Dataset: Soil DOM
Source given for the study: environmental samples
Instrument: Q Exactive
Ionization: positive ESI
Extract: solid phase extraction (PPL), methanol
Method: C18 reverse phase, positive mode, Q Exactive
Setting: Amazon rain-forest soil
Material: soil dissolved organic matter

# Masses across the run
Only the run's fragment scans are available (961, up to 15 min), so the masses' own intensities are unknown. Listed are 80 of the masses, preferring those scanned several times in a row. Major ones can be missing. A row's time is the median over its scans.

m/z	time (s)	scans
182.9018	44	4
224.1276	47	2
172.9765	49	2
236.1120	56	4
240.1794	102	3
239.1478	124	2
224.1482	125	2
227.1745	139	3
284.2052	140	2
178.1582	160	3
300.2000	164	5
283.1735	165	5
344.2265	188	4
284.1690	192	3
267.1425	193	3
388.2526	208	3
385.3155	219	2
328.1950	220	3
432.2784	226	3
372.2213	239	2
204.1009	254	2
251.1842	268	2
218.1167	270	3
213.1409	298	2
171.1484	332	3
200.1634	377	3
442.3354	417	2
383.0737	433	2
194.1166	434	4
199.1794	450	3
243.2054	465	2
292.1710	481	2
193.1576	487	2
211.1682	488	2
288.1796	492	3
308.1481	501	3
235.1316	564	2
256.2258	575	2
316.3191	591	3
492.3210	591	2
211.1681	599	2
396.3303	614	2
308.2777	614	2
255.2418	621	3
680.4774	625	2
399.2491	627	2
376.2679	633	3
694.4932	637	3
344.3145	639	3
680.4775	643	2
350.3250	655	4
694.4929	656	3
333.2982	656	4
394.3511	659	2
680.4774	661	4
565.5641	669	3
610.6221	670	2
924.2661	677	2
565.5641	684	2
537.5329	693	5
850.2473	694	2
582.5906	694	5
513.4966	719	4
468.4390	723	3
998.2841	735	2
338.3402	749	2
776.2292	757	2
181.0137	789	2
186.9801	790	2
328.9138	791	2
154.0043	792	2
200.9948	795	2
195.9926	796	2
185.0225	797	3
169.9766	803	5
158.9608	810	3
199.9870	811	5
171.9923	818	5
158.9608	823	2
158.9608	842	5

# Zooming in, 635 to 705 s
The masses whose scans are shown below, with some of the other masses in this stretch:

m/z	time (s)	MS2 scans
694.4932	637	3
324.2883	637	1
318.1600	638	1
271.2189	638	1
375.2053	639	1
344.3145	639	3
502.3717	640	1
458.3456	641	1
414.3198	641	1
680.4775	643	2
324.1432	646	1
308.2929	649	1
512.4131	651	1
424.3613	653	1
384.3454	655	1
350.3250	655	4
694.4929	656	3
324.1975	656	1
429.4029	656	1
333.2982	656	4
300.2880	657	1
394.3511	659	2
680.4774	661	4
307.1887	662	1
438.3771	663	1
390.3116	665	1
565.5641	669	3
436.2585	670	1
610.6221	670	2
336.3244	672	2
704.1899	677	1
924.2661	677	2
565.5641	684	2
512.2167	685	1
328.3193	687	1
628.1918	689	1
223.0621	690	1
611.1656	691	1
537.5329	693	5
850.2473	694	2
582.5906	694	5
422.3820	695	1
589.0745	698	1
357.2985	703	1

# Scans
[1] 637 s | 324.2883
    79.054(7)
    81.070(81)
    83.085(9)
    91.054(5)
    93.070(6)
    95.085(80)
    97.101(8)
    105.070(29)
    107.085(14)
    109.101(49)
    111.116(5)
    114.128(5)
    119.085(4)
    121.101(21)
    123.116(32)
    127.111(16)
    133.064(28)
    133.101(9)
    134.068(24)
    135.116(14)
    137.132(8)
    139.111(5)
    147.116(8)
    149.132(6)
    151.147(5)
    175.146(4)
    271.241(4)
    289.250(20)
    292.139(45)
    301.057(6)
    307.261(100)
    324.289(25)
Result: Likely formula C20H34O2 ([M+NH4]+, ion C20H38NO2+). Estimated probability 0.81.
Assigned peaks: 79.054 = C6H7+ | 81.070 = C6H9+ | 83.085 = C6H11+ | 91.054 = C7H7+ | 93.070 = C7H9+ | 95.085 = C7H11+ | 97.101 = C7H13+ | 105.070 = C8H9+ | 107.085 = C8H11+ | 109.101 = C8H13+ | 111.116 = C8H15+ | 119.085 = C9H11+ | 121.101 = C9H13+ | 123.116 = C9H15+ | 127.111 = C8H15O+ | 133.064 = C9H9O+ | 133.101 = C10H13+ | 135.116 = C10H15+ | 137.132 = C10H17+ | 139.111 = C9H15O+ | 147.116 = C11H15+ | 149.132 = C11H17+ | 151.147 = C11H19+ | 271.241 = C20H31+ | 307.261 = C20H35O2+ | 324.289 = C20H38NO2+ (precursor)

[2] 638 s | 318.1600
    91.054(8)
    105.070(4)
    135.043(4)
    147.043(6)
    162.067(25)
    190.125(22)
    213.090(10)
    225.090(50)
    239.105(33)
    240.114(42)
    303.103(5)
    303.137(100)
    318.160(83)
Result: Precursor loses C6H6 to 240.114. Candidate ion formulas, none certain: C18H25NO2P+ 0.77; C19H25ClNO+ 0.13. The first would be C18H24NO2P as [M+H]+. Assuming C18H25NO2P+: assigned ions: 240.114 C12H19NO2P+, 162.067 C6H13NO2P+.

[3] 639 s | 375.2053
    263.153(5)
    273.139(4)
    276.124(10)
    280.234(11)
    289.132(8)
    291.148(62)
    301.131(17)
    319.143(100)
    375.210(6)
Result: Likely formula C24H26N2O2 ([M+H]+, ion C24H27N2O2+). Estimated probability 0.75.
Assigned peaks: 263.153 = C18H19N2+ | 289.132 = C19H17N2O+ | 291.148 = C19H19N2O+ | 319.143 = C20H19N2O2+ | 375.210 = C24H27N2O2+ (precursor)

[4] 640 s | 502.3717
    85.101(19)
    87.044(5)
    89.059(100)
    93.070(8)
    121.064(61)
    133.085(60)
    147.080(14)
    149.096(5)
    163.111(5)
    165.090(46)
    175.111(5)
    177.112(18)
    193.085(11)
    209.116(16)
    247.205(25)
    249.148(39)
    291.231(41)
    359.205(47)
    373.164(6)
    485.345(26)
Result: Likely formula C27H48O7 ([M+NH4]+, ion C27H52NO7+). Estimated probability 0.99. Class: Benzene and substituted derivatives.
Candidates for C27H48O7 [M+NH4]+, with the chance of each: CCCCCCC(C)(C)c1ccc(OCCOCCOCCOCCOCCOCCO)cc1: 0.21 | CCCCCCCCCc1ccc(OCCOCCOCCOCCOCCOCCO)cc1: 0.14 | not listed: 0.65
Assigned peaks: 85.101 = C6H13+ | 87.044 = C4H7O2+ | 93.070 = C7H9+ | 121.064 = C8H9O+ | 147.080 = C10H11O+ | 149.096 = C10H13O+ | 163.111 = C11H15O+ | 165.090 = C10H13O2+ | 175.111 = C12H15O+ | 193.085 = C11H13O3+ | 209.116 = C12H17O3+ | 247.205 = C17H27O+ | 249.148 = C15H21O3+ | 359.205 = C18H31O7+ | 485.345 = C27H49O7+

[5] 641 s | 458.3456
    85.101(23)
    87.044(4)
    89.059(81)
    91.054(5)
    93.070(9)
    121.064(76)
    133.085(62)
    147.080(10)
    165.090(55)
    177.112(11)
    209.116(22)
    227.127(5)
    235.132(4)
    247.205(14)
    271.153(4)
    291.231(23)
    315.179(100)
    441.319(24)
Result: Likely formula C25H44O6 ([M+NH4]+, ion C25H48NO6+). Estimated probability 1.00.
Candidates for C25H44O6 [M+NH4]+, with the chance of each: CCCCCCC(C)(C)c1ccc(OCCOCCOCCOCCOCCO)cc1: 0.28 | CCCCCCCCCc1ccc(OCCOCCOCCOCCOCCO)cc1: 0.14 | not listed: 0.58
Assigned peaks: 85.101 = C6H13+ | 87.044 = C4H7O2+ | 91.054 = C7H7+ | 93.070 = C7H9+ | 121.064 = C8H9O+ | 147.080 = C10H11O+ | 165.090 = C10H13O2+ | 209.116 = C12H17O3+ | 227.127 = C12H19O4+ | 235.132 = C14H19O3+ | 247.205 = C17H27O+ | 271.153 = C14H23O5+ | 315.179 = C16H27O6+ | 441.319 = C25H45O6+

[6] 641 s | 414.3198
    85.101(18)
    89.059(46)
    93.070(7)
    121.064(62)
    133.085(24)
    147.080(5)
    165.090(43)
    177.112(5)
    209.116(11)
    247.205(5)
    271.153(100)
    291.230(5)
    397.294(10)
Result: Likely formula C23H40O5 ([M+NH4]+, ion C23H44NO5+). Estimated probability 1.00.
Assigned peaks: 85.101 = C6H13+ | 93.070 = C7H9+ | 121.064 = C8H9O+ | 147.080 = C10H11O+ | 165.090 = C10H13O2+ | 209.116 = C12H17O3+ | 271.153 = C14H23O5+ | 397.294 = C23H41O5+

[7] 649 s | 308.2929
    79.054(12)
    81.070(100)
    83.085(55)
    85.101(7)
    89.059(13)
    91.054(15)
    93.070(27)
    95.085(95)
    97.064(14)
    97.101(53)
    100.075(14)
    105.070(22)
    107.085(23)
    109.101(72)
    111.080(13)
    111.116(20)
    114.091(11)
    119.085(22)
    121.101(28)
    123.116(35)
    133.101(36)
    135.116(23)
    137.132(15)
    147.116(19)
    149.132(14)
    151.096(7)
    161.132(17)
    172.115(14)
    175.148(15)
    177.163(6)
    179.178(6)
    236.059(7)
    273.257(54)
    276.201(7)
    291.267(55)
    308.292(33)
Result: Likely formula C20H37NO ([M+H]+, ion C20H38NO+). Estimated probability 0.89.
Assigned peaks: 79.054 = C6H7+ | 81.070 = C6H9+ | 83.085 = C6H11+ | 85.101 = C6H13+ | 91.054 = C7H7+ | 93.070 = C7H9+ | 95.085 = C7H11+ | 97.064 = C6H9O+ | 97.101 = C7H13+ | 100.075 = C5H10NO+ | 105.070 = C8H9+ | 107.085 = C8H11+ | 109.101 = C8H13+ | 111.080 = C7H11O+ | 111.116 = C8H15+ | 114.091 = C6H12NO+ | 119.085 = C9H11+ | 121.101 = C9H13+ | 123.116 = C9H15+ | 133.101 = C10H13+ | 135.116 = C10H15+ | 137.132 = C10H17+ | 147.116 = C11H15+ | 149.132 = C11H17+ | 161.132 = C12H17+ | 177.163 = C13H21+ | 273.257 = C20H33+ | 291.267 = C20H35O+ | 308.292 = C20H38NO+ (precursor)

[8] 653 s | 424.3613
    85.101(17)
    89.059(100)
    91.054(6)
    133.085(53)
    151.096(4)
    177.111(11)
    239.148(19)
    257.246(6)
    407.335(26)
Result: [M+NH4]+ of C22H46O6; probably Laureth-5, CCCCCCCCCCCCOCCOCCOCCOCCOCCO or a near isomer. Estimated probability 0.82. Class: Organooxygen compounds.
Assigned peaks: 85.101 = C6H13+ | 91.054 = C7H7+ | 151.096 = C6H15O4+ | 239.148 = C10H23O6+ | 407.335 = C22H47O6+

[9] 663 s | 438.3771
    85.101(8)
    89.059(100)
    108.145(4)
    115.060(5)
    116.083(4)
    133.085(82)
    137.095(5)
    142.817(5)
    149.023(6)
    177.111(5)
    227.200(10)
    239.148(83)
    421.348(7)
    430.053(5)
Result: Likely formula C23H48O6 ([M+NH4]+, ion C23H52NO6+). Estimated probability 0.87. Class: Organooxygen compounds.
Candidates for C23H48O6 [M+NH4]+, with the chance of each: 2-[2-[2-[2-(2-tridecoxyethoxy)ethoxy]ethoxy]ethoxy]ethanol, CCCCCCCCCCCCCOCCOCCOCCOCCOCCO: 0.13 | CCCCCCCCCCCC(C)OCCOCCOCCOCCOCCO (in silico): 0.08 | CCCCCCCC(CCCCC)OCCOCCOCCOCCOCCO: 0.03 | not listed: 0.76
Assigned peaks: 85.101 = C6H13+ | 137.095 = C9H13O+ | 227.200 = C14H27O2+ | 239.148 = C10H23O6+

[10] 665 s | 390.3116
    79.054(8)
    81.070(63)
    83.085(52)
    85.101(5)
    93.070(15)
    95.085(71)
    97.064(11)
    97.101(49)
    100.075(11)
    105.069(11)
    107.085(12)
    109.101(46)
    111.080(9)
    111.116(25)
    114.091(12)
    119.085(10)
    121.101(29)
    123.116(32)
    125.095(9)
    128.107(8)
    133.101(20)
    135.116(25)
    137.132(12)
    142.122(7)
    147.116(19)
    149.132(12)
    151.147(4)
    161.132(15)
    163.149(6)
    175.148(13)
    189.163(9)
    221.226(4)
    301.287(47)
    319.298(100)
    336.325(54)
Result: Small ions: 161.132 C12H17+, 149.132 C11H17+, 147.116 C11H15+, 142.122 C8H16NO+, 137.132 C10H17+, 135.116 C10H15+, 133.101 C10H13+, 128.107 C7H14NO+, 125.095 C8H13O+, 123.116 C9H15+, 121.101 C9H13+, 119.085 C9H11+, 114.091 C6H12NO+, 111.116 C8H15+, 111.080 C7H11O+, 109.101 C8H13+, 107.085 C8H11+, 105.069 C8H9+, 100.075 C5H10NO+, 97.101 C7H13+, 97.064 C6H9O+, 95.085 C7H11+, 93.070 C7H9+, 83.085 C6H11+, 81.070 C6H9+, 79.054 C6H7+.

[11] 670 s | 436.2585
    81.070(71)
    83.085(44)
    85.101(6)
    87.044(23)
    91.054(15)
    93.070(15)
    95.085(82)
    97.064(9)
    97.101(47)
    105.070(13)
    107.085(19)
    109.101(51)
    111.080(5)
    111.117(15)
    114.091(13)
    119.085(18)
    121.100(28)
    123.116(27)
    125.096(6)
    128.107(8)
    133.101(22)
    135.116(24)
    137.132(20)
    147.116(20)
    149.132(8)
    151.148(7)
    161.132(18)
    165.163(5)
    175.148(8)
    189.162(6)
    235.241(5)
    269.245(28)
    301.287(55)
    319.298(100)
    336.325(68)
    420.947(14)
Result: Small ions: 165.163 C12H21+, 161.132 C12H17+, 151.148 C11H19+, 149.132 C11H17+, 147.116 C11H15+, 137.132 C10H17+, 135.116 C10H15+, 133.101 C10H13+, 128.107 C7H14NO+, 123.116 C9H15+, 121.100 C9H13+, 119.085 C9H11+, 114.091 C6H12NO+, 111.117 C8H15+, 111.080 C7H11O+, 109.101 C8H13+, 107.085 C8H11+, 105.070 C8H9+, 97.101 C7H13+, 97.064 C6H9O+, 95.085 C7H11+, 93.070 C7H9+, 91.054 C7H7+, 87.044 C4H7O2+, 85.101 C6H13+, 83.085 C6H11+, 81.070 C6H9+. Candidate ion formulas, none certain: C24H39NO4P+ 0.15.

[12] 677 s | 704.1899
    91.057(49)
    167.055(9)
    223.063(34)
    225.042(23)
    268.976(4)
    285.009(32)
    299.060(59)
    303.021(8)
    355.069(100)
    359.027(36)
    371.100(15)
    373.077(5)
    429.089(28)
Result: Reads as siloxane background ion. Estimated probability 0.95.

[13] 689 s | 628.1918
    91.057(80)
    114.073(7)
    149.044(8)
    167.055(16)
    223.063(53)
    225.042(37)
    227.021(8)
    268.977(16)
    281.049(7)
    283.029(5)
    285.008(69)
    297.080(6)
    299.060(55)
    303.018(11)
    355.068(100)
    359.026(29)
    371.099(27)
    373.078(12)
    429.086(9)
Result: Reads as siloxane background ion. Estimated probability 0.95.

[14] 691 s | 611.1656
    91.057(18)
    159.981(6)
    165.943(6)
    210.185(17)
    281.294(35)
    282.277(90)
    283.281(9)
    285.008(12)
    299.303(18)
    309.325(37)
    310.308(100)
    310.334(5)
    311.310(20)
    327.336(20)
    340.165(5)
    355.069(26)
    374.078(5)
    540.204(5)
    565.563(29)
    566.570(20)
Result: Reads as siloxane background ion. This scan alone may not settle the call. Estimated probability 0.93.

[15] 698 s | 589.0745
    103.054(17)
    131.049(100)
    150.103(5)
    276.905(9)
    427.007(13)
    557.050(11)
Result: Precursor loses CH4O to 557.050. Small ions: 103.054 C8H7+. Candidate ion formulas, none certain: C25H26KO12S+ 0.38.

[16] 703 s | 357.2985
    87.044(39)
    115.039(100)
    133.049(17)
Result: Likely formula C21H40O4 ([M+H]+, ion C21H41O4+). Estimated probability 0.87. Class: Fatty Acyls.
Candidates for C21H40O4 [M+H]+, with the chance of each: CCCC(CCC)COC(=O)CCCC(=O)OCC(CCC)CCC: 0.08 | 5-O-heptan-3-yl 1-O-nonyl pentanedioate, CCCCCCCCCOC(=O)CCCC(=O)OC(CC)CCCC: 0.04 | 5-O-octan-2-yl 1-O-octyl pentanedioate, CCCCCCCCOC(=O)CCCC(=O)OC(C)CCCCCC: 0.03 | 5-O-(6-ethyloctan-3-yl) 1-O-hexyl pentanedioate, CCCCCCOC(=O)CCCC(=O)OC(CC)CCC(CC)CC: 0.03 | not listed: 0.82
Assigned peaks: 87.044 = C4H7O2+ | 115.039 = C5H7O3+ | 133.049 = C5H9O4+

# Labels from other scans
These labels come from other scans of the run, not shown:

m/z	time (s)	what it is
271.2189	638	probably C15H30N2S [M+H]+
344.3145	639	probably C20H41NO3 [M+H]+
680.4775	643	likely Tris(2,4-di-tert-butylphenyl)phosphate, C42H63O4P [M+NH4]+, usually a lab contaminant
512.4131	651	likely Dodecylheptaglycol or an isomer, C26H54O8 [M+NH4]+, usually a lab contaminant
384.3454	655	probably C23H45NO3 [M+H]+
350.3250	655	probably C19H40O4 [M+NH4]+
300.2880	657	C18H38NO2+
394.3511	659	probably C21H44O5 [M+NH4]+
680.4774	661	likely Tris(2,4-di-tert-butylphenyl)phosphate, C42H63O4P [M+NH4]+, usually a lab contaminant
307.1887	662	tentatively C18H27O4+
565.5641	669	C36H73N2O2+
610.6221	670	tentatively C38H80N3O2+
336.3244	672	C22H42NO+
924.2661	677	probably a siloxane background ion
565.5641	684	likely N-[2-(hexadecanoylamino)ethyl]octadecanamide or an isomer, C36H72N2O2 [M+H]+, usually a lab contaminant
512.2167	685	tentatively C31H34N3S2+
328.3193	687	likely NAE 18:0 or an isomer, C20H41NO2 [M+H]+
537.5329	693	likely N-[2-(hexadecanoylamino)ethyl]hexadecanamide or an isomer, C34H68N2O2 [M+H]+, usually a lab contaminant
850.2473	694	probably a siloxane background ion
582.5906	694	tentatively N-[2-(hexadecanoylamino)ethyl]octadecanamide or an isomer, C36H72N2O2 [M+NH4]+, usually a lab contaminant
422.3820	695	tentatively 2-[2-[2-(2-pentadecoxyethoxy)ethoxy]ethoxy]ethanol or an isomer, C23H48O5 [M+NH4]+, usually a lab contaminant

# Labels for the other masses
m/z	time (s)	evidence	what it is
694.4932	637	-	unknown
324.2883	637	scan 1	probably C20H34O2 [M+NH4]+
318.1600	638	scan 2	unknown
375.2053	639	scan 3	probably C24H26N2O2 [M+H]+
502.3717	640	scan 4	probably C27H48O7 [M+NH4]+
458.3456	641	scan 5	probably C25H44O6 [M+NH4]+
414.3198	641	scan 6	probably C23H40O5 [M+NH4]+
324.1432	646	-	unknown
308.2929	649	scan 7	probably C20H37NO [M+H]+
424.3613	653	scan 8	likely Laureth-5 or an isomer, C22H46O6 [M+NH4]+, usually a lab contaminant
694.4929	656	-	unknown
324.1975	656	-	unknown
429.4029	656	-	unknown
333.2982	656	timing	probably [M+H]+ of the molecule that gives 350.3250 (C19H40O4)
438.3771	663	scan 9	probably C23H48O6 [M+NH4]+
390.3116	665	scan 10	unknown
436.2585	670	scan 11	unknown
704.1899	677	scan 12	probably a siloxane background ion
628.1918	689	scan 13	probably a siloxane background ion
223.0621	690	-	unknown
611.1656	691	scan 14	probably a siloxane background ion
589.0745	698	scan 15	unknown
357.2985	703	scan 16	probably C21H40O4 [M+H]+

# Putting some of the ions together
- At 655 s, 2 masses probably come from one molecule, C19H40O4: 350.3250 [M+NH4]+ and 333.2982 [M+H]+.